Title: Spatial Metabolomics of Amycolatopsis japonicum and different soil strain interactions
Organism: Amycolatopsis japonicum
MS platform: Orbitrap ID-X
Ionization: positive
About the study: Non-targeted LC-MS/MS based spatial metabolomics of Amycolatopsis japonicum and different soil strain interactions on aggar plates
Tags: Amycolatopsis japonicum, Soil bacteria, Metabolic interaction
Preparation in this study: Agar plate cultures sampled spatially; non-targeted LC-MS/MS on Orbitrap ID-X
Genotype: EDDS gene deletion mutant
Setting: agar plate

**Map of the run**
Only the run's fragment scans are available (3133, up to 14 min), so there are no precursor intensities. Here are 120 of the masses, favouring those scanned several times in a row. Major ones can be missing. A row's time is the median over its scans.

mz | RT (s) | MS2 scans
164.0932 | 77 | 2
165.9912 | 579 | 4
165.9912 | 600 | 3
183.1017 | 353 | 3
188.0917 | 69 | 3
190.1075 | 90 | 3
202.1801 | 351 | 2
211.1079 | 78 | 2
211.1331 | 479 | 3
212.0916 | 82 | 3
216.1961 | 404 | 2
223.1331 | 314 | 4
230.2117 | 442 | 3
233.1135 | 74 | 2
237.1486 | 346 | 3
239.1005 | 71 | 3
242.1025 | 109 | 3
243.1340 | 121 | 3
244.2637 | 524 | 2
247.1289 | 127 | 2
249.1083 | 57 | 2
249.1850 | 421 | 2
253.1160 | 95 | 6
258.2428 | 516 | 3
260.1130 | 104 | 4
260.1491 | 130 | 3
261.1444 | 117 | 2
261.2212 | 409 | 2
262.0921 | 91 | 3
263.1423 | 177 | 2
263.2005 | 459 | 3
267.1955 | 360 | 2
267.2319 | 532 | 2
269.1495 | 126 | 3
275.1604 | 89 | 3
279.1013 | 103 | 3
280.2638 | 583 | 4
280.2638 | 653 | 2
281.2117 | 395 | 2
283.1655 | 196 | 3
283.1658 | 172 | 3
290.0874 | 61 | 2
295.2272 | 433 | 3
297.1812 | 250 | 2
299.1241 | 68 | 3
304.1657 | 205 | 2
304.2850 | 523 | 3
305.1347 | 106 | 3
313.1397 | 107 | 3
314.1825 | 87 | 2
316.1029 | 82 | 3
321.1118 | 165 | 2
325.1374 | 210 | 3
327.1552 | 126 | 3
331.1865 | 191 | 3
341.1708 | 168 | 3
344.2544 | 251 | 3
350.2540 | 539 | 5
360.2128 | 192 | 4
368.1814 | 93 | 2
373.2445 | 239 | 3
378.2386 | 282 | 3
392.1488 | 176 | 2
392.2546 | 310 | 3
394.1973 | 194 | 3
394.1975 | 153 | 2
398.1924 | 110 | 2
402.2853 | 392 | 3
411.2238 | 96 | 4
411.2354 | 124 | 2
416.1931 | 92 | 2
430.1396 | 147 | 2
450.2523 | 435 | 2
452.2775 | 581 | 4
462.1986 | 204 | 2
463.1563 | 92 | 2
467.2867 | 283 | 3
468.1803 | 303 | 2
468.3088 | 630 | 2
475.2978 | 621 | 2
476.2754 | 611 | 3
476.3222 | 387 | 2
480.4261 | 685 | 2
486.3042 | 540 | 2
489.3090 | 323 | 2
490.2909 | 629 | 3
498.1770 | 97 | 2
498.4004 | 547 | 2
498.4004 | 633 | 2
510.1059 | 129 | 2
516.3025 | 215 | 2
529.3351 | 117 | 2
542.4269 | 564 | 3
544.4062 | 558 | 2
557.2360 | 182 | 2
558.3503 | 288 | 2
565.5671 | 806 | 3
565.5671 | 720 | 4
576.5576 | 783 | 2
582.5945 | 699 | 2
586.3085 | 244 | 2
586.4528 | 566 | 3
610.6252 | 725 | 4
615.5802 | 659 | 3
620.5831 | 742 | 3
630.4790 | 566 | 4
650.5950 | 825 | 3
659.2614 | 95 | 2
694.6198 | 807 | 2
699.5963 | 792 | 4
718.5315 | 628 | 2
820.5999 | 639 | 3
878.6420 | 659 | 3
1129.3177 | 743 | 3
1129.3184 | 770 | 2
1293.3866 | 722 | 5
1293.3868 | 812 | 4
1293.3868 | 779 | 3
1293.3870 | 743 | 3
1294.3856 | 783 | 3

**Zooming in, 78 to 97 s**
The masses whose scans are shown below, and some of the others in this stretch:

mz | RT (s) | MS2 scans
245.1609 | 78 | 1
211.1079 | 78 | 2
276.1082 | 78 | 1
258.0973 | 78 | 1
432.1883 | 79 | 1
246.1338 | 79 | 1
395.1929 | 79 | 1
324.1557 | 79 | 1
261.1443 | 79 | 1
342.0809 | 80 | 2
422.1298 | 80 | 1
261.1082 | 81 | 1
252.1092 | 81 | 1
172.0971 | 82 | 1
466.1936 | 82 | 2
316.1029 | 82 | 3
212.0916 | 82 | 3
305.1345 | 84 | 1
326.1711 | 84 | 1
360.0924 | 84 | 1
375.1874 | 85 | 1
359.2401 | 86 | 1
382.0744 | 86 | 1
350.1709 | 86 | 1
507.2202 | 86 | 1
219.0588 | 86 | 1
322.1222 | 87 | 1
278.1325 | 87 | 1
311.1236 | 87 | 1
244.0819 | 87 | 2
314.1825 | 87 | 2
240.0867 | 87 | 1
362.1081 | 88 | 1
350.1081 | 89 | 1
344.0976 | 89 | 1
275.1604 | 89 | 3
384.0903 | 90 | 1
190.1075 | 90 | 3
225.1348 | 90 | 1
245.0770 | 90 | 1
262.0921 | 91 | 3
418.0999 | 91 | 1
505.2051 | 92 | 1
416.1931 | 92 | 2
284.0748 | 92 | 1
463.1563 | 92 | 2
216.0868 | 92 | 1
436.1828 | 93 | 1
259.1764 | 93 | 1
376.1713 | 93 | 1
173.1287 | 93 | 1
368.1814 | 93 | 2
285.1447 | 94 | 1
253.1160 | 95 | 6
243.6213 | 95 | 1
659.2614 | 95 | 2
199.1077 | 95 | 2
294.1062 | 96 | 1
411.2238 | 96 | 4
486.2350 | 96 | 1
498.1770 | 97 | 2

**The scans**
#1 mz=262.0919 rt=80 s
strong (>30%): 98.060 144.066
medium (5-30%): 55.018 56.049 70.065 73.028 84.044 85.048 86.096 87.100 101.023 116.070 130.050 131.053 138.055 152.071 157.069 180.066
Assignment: Ion formula C10H16NO7+; adduct and structure open. Likely class: Carboxylic acids and derivatives.
Peak formulas, by exact mass:
- m/z 55.018 C3H3O+
- m/z 56.049 C3H6N+
- m/z 70.065 C4H8N+
- m/z 73.028 C3H5O2+
- m/z 84.044 C4H6NO+
- m/z 86.096 C5H12N+
- m/z 98.060 C5H8NO+
- m/z 101.023 C4H5O3+
- m/z 116.070 C5H10NO2+
- m/z 130.050 C5H8NO3+
- m/z 138.055 C7H8NO2+
- m/z 144.066 C6H10NO3+
- m/z 152.071 C8H10NO2+
- m/z 180.066 C9H10NO3+

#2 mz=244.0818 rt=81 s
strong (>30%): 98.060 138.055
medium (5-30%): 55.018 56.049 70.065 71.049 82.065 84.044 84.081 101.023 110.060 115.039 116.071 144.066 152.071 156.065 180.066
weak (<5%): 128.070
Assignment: [M+H-H2O]+ of C10H15NO7; best candidate, uncertain: 2-(3-carboxypropanoylamino)hexanedioic acid, O=C(O)CCCC(NC(=O)CCC(=O)O)C(=O)O.
Ranked candidates:
- 0.60 2-(3-carboxypropanoylamino)hexanedioic acid, O=C(O)CCCC(NC(=O)CCC(=O)O)C(=O)O as [M+H-H2O]+
- 0.04 2-(2,5-dioxopyrrolidin-1-yl)hexanedioic acid, O=C(O)CCCC(C(=O)O)N1C(=O)CCC1=O as [M+H]+
- 0.36 other
Peak formulas, by exact mass:
- m/z 55.018 C3H3O+
- m/z 56.049 C3H6N+
- m/z 70.065 C4H8N+
- m/z 71.049 C4H7O+
- m/z 82.065 C5H8N+
- m/z 84.044 C4H6NO+
- m/z 84.081 C5H10N+
- m/z 98.060 C5H8NO+
- m/z 101.023 C4H5O3+
- m/z 110.060 C6H8NO+
- m/z 115.039 C5H7O3+
- m/z 116.071 C5H10NO2+
- m/z 128.070 C6H10NO2+
- m/z 138.055 C7H8NO2+
- m/z 144.066 C6H10NO3+
- m/z 152.071 C8H10NO2+
- m/z 156.065 C7H10NO3+
- m/z 180.066 C9H10NO3+

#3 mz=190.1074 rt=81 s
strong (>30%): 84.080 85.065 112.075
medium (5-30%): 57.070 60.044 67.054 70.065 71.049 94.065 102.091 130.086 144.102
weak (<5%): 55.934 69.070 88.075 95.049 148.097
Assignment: Ion formula C8H16NO4+; adduct and structure open.
Peak formulas, by exact mass:
- m/z 57.070 C4H9+
- m/z 60.044 C2H6NO+
- m/z 67.054 C5H7+
- m/z 69.070 C5H9+
- m/z 70.065 C4H8N+
- m/z 71.049 C4H7O+
- m/z 84.080 C5H10N+
- m/z 85.065 C5H9O+
- m/z 94.065 C6H8N+
- m/z 102.091 C5H12NO+
- m/z 112.075 C6H10NO+
- m/z 130.086 C6H12NO2+
- m/z 144.102 C7H14NO2+

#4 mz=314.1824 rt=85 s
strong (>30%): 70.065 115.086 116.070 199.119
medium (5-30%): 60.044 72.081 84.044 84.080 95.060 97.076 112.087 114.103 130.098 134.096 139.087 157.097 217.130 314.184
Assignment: Likely formula C13H23N5O4 ([M+H]+, ion C13H24N5O4+). Likely class: Polypeptides.
Ranked candidates for C13H23N5O4 [M+H]+:
- 0.21 CC(=O)NC(CCCNC(=N)N)C(=O)N1CCCC1C(=O)O (in silico)
- 0.79 other
Peak formulas, by exact mass:
- m/z 60.044 C2H6NO+
- m/z 70.065 C4H8N+
- m/z 72.081 C4H10N+
- m/z 84.044 C4H6NO+
- m/z 84.080 C5H10N+
- m/z 95.060 C5H7N2+
- m/z 97.076 C5H9N2+
- m/z 112.087 C5H10N3+
- m/z 114.103 C5H12N3+
- m/z 115.086 C5H11N2O+
- m/z 116.070 C5H10NO2+
- m/z 130.098 C5H12N3O+
- m/z 134.096 C9H12N+
- m/z 139.087 C7H11N2O+
- m/z 157.097 C7H13N2O2+
- m/z 199.119 C8H15N4O2+
- m/z 217.130 C8H17N4O3+
- m/z 314.184 C13H24N5O4+ precursor

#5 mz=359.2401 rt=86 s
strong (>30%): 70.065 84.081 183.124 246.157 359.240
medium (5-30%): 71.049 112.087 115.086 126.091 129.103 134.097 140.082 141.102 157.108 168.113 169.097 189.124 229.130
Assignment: Likely formula C15H30N6O4 ([M+H]+, ion C15H31N6O4+).
Peak formulas, by exact mass:
- m/z 70.065 C4H8N+
- m/z 71.049 C4H7O+
- m/z 84.081 C5H10N+
- m/z 112.087 C5H10N3+
- m/z 115.086 C5H11N2O+
- m/z 126.091 C7H12NO+
- m/z 129.103 C6H13N2O+
- m/z 134.097 C9H12N+
- m/z 140.082 C6H10N3O+
- m/z 141.102 C7H13N2O+
- m/z 157.108 C6H13N4O+
- m/z 168.113 C8H14N3O+
- m/z 169.097 C8H13N2O2+
- m/z 183.124 C8H15N4O+
- m/z 189.124 C8H17N2O3+
- m/z 229.130 C9H17N4O3+
- m/z 246.157 C9H20N5O3+
- m/z 359.240 C15H31N6O4+ precursor

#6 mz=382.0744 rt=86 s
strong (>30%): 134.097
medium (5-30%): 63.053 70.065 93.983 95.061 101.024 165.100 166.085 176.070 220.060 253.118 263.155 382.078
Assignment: Best ion formula, uncertain: C14H17NNaO10+. This ion alone may not settle the call.

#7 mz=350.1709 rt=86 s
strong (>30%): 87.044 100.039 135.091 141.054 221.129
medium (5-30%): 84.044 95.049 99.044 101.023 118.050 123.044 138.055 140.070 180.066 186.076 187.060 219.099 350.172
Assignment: Best ion formula, uncertain: C17H24N3O5+. This ion alone may not settle the call.
Peak formulas, by exact mass:
- m/z 84.044 C4H6NO+
- m/z 87.044 C4H7O2+
- m/z 95.049 C6H7O+
- m/z 99.044 C5H7O2+
- m/z 100.039 C4H6NO2+
- m/z 101.023 C4H5O3+
- m/z 118.050 C4H8NO3+
- m/z 123.044 C7H7O2+
- m/z 135.091 C8H11N2+
- m/z 138.055 C7H8NO2+
- m/z 140.070 C7H10NO2+
- m/z 141.054 C7H9O3+
- m/z 180.066 C9H10NO3+
- m/z 186.076 C8H12NO4+
- m/z 187.060 C8H11O5+
- m/z 221.129 C12H17N2O2+
- m/z 350.172 C17H24N3O5+ precursor

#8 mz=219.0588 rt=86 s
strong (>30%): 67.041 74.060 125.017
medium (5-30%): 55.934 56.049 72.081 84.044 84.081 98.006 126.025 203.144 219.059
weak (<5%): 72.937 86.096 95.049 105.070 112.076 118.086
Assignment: Best ion formula, uncertain: C11H11N2OS+.
Peak formulas, by exact mass:
- m/z 56.049 C3H6N+
- m/z 84.044 C4H6NO+
- m/z 98.006 C4H4NS+
- m/z 125.017 C5H5N2S+
- m/z 126.025 C5H6N2S+•
- m/z 219.059 C11H11N2OS+ precursor

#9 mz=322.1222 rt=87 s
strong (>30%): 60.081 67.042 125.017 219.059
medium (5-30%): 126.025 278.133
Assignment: Level 4: C15H19N3O3S | [M+H]+.
Peak formulas, by exact mass:
- m/z 60.081 C3H10N+
- m/z 125.017 C5H5N2S+
- m/z 219.059 C11H11N2OS+
- m/z 278.133 C14H20N3OS+

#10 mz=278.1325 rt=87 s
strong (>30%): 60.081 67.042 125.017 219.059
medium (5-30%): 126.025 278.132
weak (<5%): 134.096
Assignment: Formula only (level 4): ion C14H20N3OS+; adduct uncertain.
Peak formulas, by exact mass:
- m/z 60.081 C3H10N+
- m/z 125.017 C5H5N2S+
- m/z 219.059 C11H11N2OS+
- m/z 278.132 C14H20N3OS+ precursor

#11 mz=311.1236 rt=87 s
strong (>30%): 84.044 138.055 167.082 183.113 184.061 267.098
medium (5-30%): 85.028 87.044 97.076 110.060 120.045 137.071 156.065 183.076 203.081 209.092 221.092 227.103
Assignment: Best ion formula, uncertain: C14H19N2O6+. This spectrum alone may not be enough to confirm it.
Peak formulas, by exact mass:
- m/z 84.044 C4H6NO+
- m/z 85.028 C4H5O2+
- m/z 87.044 C4H7O2+
- m/z 97.076 C5H9N2+
- m/z 110.060 C6H8NO+
- m/z 120.045 C7H6NO+
- m/z 137.071 C7H9N2O+
- m/z 138.055 C7H8NO2+
- m/z 156.065 C7H10NO3+
- m/z 167.082 C8H11N2O2+
- m/z 183.076 C8H11N2O3+
- m/z 183.113 C9H15N2O2+
- m/z 184.061 C8H10NO4+
- m/z 203.081 C11H11N2O2+
- m/z 209.092 C10H13N2O3+
- m/z 221.092 C11H13N2O3+
- m/z 227.103 C10H15N2O4+
- m/z 267.098 C12H15N2O5+

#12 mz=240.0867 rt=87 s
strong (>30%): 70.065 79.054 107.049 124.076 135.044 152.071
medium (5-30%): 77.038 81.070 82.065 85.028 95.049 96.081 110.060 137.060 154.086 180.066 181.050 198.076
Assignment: Ion formula C11H14NO5+; adduct and structure open.
Peak formulas, by exact mass:
- m/z 70.065 C4H8N+
- m/z 77.038 C6H5+
- m/z 79.054 C6H7+
- m/z 81.070 C6H9+
- m/z 82.065 C5H8N+
- m/z 85.028 C4H5O2+
- m/z 95.049 C6H7O+
- m/z 96.081 C6H10N+
- m/z 107.049 C7H7O+
- m/z 110.060 C6H8NO+
- m/z 124.076 C7H10NO+
- m/z 135.044 C8H7O2+
- m/z 137.060 C8H9O2+
- m/z 152.071 C8H10NO2+
- m/z 154.086 C8H12NO2+
- m/z 180.066 C9H10NO3+
- m/z 181.050 C9H9O4+
- m/z 198.076 C9H12NO4+

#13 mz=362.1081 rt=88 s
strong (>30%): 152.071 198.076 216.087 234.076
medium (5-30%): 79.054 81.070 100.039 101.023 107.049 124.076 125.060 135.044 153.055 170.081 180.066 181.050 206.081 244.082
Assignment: Ion formula C14H20NO10+; adduct and structure open. Likely class: Carboxylic acids and derivatives.
Peak formulas, by exact mass:
- m/z 79.054 C6H7+
- m/z 81.070 C6H9+
- m/z 100.039 C4H6NO2+
- m/z 101.023 C4H5O3+
- m/z 107.049 C7H7O+
- m/z 124.076 C7H10NO+
- m/z 125.060 C7H9O2+
- m/z 135.044 C8H7O2+
- m/z 152.071 C8H10NO2+
- m/z 153.055 C8H9O3+
- m/z 170.081 C8H12NO3+
- m/z 180.066 C9H10NO3+
- m/z 181.050 C9H9O4+
- m/z 198.076 C9H12NO4+
- m/z 206.081 C11H12NO3+
- m/z 216.087 C9H14NO5+
- m/z 234.076 C12H12NO4+
- m/z 244.082 C10H14NO6+

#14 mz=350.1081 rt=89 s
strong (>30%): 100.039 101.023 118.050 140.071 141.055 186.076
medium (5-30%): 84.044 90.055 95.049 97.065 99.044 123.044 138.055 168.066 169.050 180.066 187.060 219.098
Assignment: Ion formula C13H20NO10+; adduct and structure open. Likely class: Carboxylic acids and derivatives.
Peak formulas, by exact mass:
- m/z 84.044 C4H6NO+
- m/z 90.055 C3H8NO2+
- m/z 95.049 C6H7O+
- m/z 97.065 C6H9O+
- m/z 99.044 C5H7O2+
- m/z 100.039 C4H6NO2+
- m/z 101.023 C4H5O3+
- m/z 118.050 C4H8NO3+
- m/z 123.044 C7H7O2+
- m/z 138.055 C7H8NO2+
- m/z 140.071 C7H10NO2+
- m/z 141.055 C7H9O3+
- m/z 168.066 C8H10NO3+
- m/z 169.050 C8H9O4+
- m/z 180.066 C9H10NO3+
- m/z 186.076 C8H12NO4+
- m/z 187.060 C8H11O5+

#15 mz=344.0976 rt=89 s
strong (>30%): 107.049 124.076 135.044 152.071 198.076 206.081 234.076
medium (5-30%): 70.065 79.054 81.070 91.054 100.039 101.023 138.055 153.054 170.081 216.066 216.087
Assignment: Ion formula C14H18NO9+; adduct and structure open.
Peak formulas, by exact mass:
- m/z 70.065 C4H8N+
- m/z 79.054 C6H7+
- m/z 81.070 C6H9+
- m/z 91.054 C7H7+
- m/z 100.039 C4H6NO2+
- m/z 101.023 C4H5O3+
- m/z 107.049 C7H7O+
- m/z 124.076 C7H10NO+
- m/z 135.044 C8H7O2+
- m/z 138.055 C7H8NO2+
- m/z 152.071 C8H10NO2+
- m/z 153.054 C8H9O3+
- m/z 170.081 C8H12NO3+
- m/z 198.076 C9H12NO4+
- m/z 206.081 C11H12NO3+
- m/z 216.066 C12H10NO3+
- m/z 216.087 C9H14NO5+
- m/z 234.076 C12H12NO4+

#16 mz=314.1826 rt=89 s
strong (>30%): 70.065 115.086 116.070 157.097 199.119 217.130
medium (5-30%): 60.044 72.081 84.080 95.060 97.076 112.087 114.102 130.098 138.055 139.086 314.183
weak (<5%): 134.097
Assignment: Likely formula C13H23N5O4 ([M+H]+, ion C13H24N5O4+).
Ranked candidates for C13H23N5O4 [M+H]+:
- 0.21 CC(=O)NC(CCCNC(=N)N)C(=O)N1CCCC1C(=O)O (in silico)
- 0.79 other
Peak formulas, by exact mass:
- m/z 60.044 C2H6NO+
- m/z 70.065 C4H8N+
- m/z 72.081 C4H10N+
- m/z 84.080 C5H10N+
- m/z 95.060 C5H7N2+
- m/z 97.076 C5H9N2+
- m/z 112.087 C5H10N3+
- m/z 114.102 C5H12N3+
- m/z 115.086 C5H11N2O+
- m/z 116.070 C5H10NO2+
- m/z 130.098 C5H12N3O+
- m/z 134.097 C9H12N+
- m/z 138.055 C7H8NO2+
- m/z 139.086 C7H11N2O+
- m/z 157.097 C7H13N2O2+
- m/z 199.119 C8H15N4O2+
- m/z 217.130 C8H17N4O3+
- m/z 314.183 C13H24N5O4+ precursor

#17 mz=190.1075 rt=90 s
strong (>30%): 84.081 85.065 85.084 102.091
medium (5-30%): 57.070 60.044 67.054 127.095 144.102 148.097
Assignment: Ion formula C8H16NO4+; adduct and structure open.
Peak formulas, by exact mass:
- m/z 57.070 C4H9+
- m/z 60.044 C2H6NO+
- m/z 67.054 C5H7+
- m/z 84.081 C5H10N+
- m/z 85.065 C5H9O+
- m/z 102.091 C5H12NO+
- m/z 144.102 C7H14NO2+
- m/z 148.097 C6H14NO3+

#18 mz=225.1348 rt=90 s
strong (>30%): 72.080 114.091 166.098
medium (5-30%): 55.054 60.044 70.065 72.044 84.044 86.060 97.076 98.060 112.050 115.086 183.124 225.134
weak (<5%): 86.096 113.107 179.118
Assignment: Likely formula C10H16N4O2 ([M+H]+, ion C10H17N4O2+).
Peak formulas, by exact mass:
- m/z 55.054 C4H7+
- m/z 60.044 C2H6NO+
- m/z 70.065 C4H8N+
- m/z 72.044 C3H6NO+
- m/z 72.080 C4H10N+
- m/z 84.044 C4H6NO+
- m/z 86.060 C4H8NO+
- m/z 97.076 C5H9N2+
- m/z 98.060 C5H8NO+
- m/z 112.050 C4H6N3O+
- m/z 113.107 C6H13N2+
- m/z 114.091 C6H12NO+
- m/z 115.086 C5H11N2O+
- m/z 166.098 C8H12N3O+
- m/z 183.124 C8H15N4O+
- m/z 225.134 C10H17N4O2+ precursor

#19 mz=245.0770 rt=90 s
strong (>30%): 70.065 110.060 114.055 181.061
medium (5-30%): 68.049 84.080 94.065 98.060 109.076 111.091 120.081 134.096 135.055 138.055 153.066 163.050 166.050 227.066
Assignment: Ion formula C9H13N2O6+; adduct and structure open.
Peak formulas, by exact mass:
- m/z 68.049 C4H6N+
- m/z 70.065 C4H8N+
- m/z 84.080 C5H10N+
- m/z 94.065 C6H8N+
- m/z 98.060 C5H8NO+
- m/z 109.076 C6H9N2+
- m/z 110.060 C6H8NO+
- m/z 111.091 C6H11N2+
- m/z 114.055 C5H8NO2+
- m/z 120.081 C8H10N+
- m/z 135.055 C7H7N2O+
- m/z 138.055 C7H8NO2+
- m/z 153.066 C7H9N2O2+
- m/z 163.050 C8H7N2O2+
- m/z 166.050 C8H8NO3+
- m/z 181.061 C8H9N2O3+
- m/z 227.066 C9H11N2O5+

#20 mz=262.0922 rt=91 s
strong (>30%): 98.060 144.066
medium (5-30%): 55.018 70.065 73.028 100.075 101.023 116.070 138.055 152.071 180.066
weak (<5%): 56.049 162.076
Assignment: Ion formula C10H16NO7+; adduct and structure open. Likely class: Carboxylic acids and derivatives.
Peak formulas, by exact mass:
- m/z 55.018 C3H3O+
- m/z 56.049 C3H6N+
- m/z 70.065 C4H8N+
- m/z 73.028 C3H5O2+
- m/z 98.060 C5H8NO+
- m/z 100.075 C5H10NO+
- m/z 101.023 C4H5O3+
- m/z 116.070 C5H10NO2+
- m/z 138.055 C7H8NO2+
- m/z 144.066 C6H10NO3+
- m/z 152.071 C8H10NO2+
- m/z 162.076 C6H12NO4+
- m/z 180.066 C9H10NO3+

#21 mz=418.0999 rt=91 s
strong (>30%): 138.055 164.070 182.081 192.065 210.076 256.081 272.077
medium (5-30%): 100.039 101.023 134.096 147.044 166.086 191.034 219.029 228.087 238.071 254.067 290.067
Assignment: Low-mass fragments fit 138.055 C7H8NO2+, 134.096 C9H12N+, 101.023 C4H5O3+, 100.039 C4H6NO2+. Tentative formulas, best first: C16H20NO12+ 0.13. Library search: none.

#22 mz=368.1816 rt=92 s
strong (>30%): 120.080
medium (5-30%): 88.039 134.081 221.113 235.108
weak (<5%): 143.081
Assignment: Likely formula C17H25N3O6 ([M+H]+, ion C17H26N3O6+).
Peak formulas, by exact mass:
- m/z 88.039 C3H6NO2+
- m/z 120.080 C8H10N+
- m/z 134.081 C5H12NO3+
- m/z 143.081 C6H11N2O2+
- m/z 221.113 C8H17N2O5+
- m/z 235.108 C12H15N2O3+

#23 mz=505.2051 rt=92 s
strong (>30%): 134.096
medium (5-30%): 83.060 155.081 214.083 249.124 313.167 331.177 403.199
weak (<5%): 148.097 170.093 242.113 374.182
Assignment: Low-mass fragments fit 155.081 C7H11N2O2+, 134.096 C9H12N+, 83.060 C4H7N2+. Formula: undetermined. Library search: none.

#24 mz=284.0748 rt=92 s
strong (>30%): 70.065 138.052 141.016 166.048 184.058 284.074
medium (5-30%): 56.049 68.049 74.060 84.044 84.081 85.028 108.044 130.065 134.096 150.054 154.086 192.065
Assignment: Likely formula C10H15NO7 ([M+Na]+, ion C10H15NNaO7+).
Ranked candidates for C10H15NO7 [M+Na]+:
- 0.49 2-(3-carboxypropanoylamino)hexanedioic acid, O=C(O)CCCC(NC(=O)CCC(=O)O)C(=O)O
- 0.04 CC(=O)NC(CCOC(=O)CCC(=O)O)C(=O)O (in silico)
- 0.47 other
Peak formulas, by exact mass:
- m/z 56.049 C3H6N+
- m/z 68.049 C4H6N+
- m/z 70.065 C4H8N+
- m/z 74.060 C3H8NO+
- m/z 84.044 C4H6NO+
- m/z 84.081 C5H10N+
- m/z 85.028 C4H5O2+
- m/z 108.044 C6H6NO+
- m/z 130.065 C9H8N+
- m/z 138.052 C5H9NNaO2+
- m/z 141.016 C4H6NaO4+
- m/z 150.054 C8H8NO2+
- m/z 154.086 C8H12NO2+
- m/z 166.048 C6H9NNaO3+
- m/z 184.058 C6H11NNaO4+
- m/z 192.065 C10H10NO3+
- m/z 284.074 C10H15NNaO7+ precursor

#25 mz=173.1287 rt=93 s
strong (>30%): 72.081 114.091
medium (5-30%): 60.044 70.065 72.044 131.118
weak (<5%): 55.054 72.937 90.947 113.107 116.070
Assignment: N-(4-acetamidobutyl)acetamide, C8H16N2O2, [M+H]+, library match (level 2). SMILES CC(=O)NCCCCNC(C)=O.
Peak formulas, by exact mass:
- m/z 55.054 C4H7+
- m/z 60.044 C2H6NO+
- m/z 70.065 C4H8N+
- m/z 72.044 C3H6NO+
- m/z 72.081 C4H10N+
- m/z 113.107 C6H13N2+
- m/z 114.091 C6H12NO+ from *CCCCNC(C)=O
- m/z 116.070 C5H10NO2+
- m/z 131.118 C6H15N2O+

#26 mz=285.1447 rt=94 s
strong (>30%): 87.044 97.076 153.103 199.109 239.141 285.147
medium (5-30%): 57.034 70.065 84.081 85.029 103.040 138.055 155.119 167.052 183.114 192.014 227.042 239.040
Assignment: Losses from the precursor: C5H8O4 to 153.103. Low-mass fragments fit 138.055 C7H8NO2+, 97.076 C5H9N2+, 87.044 C4H7O2+, 85.029 C4H5O2+, 84.081 C5H10N+, 70.065 C4H8N+, 57.034 C3H5O+. Formula: undetermined. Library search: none.

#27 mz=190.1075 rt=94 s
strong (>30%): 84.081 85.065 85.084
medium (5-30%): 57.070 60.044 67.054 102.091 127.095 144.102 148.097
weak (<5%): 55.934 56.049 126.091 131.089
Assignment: Ion formula C8H16NO4+; adduct and structure open.
Peak formulas, by exact mass:
- m/z 57.070 C4H9+
- m/z 60.044 C2H6NO+
- m/z 67.054 C5H7+
- m/z 84.081 C5H10N+
- m/z 85.065 C5H9O+
- m/z 102.091 C5H12NO+
- m/z 126.091 C7H12NO+
- m/z 144.102 C7H14NO2+
- m/z 148.097 C6H14NO3+

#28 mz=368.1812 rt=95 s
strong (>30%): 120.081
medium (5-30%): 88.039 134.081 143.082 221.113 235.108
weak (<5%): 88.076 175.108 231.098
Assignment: Likely formula C17H25N3O6 ([M+H]+, ion C17H26N3O6+). Likely class: Carboxylic acids and derivatives.
Peak formulas, by exact mass:
- m/z 88.039 C3H6NO2+
- m/z 120.081 C8H10N+
- m/z 134.081 C5H12NO3+
- m/z 143.082 C6H11N2O2+
- m/z 221.113 C8H17N2O5+
- m/z 235.108 C12H15N2O3+

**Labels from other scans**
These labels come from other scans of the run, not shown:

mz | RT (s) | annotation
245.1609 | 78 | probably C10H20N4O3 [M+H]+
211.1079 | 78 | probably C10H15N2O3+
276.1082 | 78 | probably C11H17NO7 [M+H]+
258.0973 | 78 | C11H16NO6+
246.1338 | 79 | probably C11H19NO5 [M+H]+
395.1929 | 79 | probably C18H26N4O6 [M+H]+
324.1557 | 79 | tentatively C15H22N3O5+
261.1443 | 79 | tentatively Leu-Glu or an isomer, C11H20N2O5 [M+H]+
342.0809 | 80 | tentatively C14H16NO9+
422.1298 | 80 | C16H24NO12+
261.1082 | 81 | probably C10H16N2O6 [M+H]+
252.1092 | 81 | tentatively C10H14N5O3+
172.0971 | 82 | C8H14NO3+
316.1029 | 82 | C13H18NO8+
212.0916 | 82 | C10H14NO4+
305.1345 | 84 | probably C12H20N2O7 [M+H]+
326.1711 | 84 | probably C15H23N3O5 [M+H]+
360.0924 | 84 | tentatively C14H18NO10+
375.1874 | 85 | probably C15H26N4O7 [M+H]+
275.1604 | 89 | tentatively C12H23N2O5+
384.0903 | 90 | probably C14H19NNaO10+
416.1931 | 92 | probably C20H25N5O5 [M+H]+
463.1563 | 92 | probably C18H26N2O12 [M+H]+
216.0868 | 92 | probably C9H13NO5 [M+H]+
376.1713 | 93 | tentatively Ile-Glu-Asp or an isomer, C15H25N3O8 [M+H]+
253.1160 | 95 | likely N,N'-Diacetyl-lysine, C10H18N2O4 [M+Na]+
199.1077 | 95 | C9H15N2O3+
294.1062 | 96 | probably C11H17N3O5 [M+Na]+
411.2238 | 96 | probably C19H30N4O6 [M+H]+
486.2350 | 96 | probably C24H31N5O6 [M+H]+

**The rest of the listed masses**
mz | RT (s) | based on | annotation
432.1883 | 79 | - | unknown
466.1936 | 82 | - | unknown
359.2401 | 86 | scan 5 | probably C15H30N6O4 [M+H]+
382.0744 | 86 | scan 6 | tentatively C14H17NNaO10+
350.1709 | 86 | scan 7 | tentatively C17H24N3O5+
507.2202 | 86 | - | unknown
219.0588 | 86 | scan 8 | tentatively C11H11N2OS+
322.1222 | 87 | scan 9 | probably C15H19N3O3S [M+H]+
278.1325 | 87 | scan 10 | C14H20N3OS+
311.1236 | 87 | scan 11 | tentatively C14H19N2O6+
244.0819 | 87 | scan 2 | tentatively 2-(3-carboxypropanoylamino)hexanedioic acid, C10H15NO7 [M+H-H2O]+
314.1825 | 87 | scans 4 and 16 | probably C13H23N5O4 [M+H]+
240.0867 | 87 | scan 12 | C11H14NO5+
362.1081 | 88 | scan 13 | C14H20NO10+
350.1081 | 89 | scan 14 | C13H20NO10+
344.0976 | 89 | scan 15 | C14H18NO9+
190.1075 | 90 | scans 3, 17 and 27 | C8H16NO4+
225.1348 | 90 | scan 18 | probably C10H16N4O2 [M+H]+
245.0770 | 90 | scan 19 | C9H13N2O6+
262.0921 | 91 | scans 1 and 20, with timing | probably [M+H]+ of the molecule that gives 284.0748 (C10H15NO7)
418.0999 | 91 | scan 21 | unknown
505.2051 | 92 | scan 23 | unknown
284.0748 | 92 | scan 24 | probably C10H15NO7 [M+Na]+
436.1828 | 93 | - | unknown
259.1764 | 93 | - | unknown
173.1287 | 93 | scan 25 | putatively N-(4-acetamidobutyl)acetamide, C8H16N2O2 [M+H]+
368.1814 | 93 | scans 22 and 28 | probably C17H25N3O6 [M+H]+
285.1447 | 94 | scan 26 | unknown
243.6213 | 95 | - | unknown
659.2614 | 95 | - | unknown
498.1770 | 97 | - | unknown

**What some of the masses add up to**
- At 92 s, 2 masses probably come from one molecule, C10H15NO7: 284.0748 [M+Na]+ and 262.0921 [M+H]+.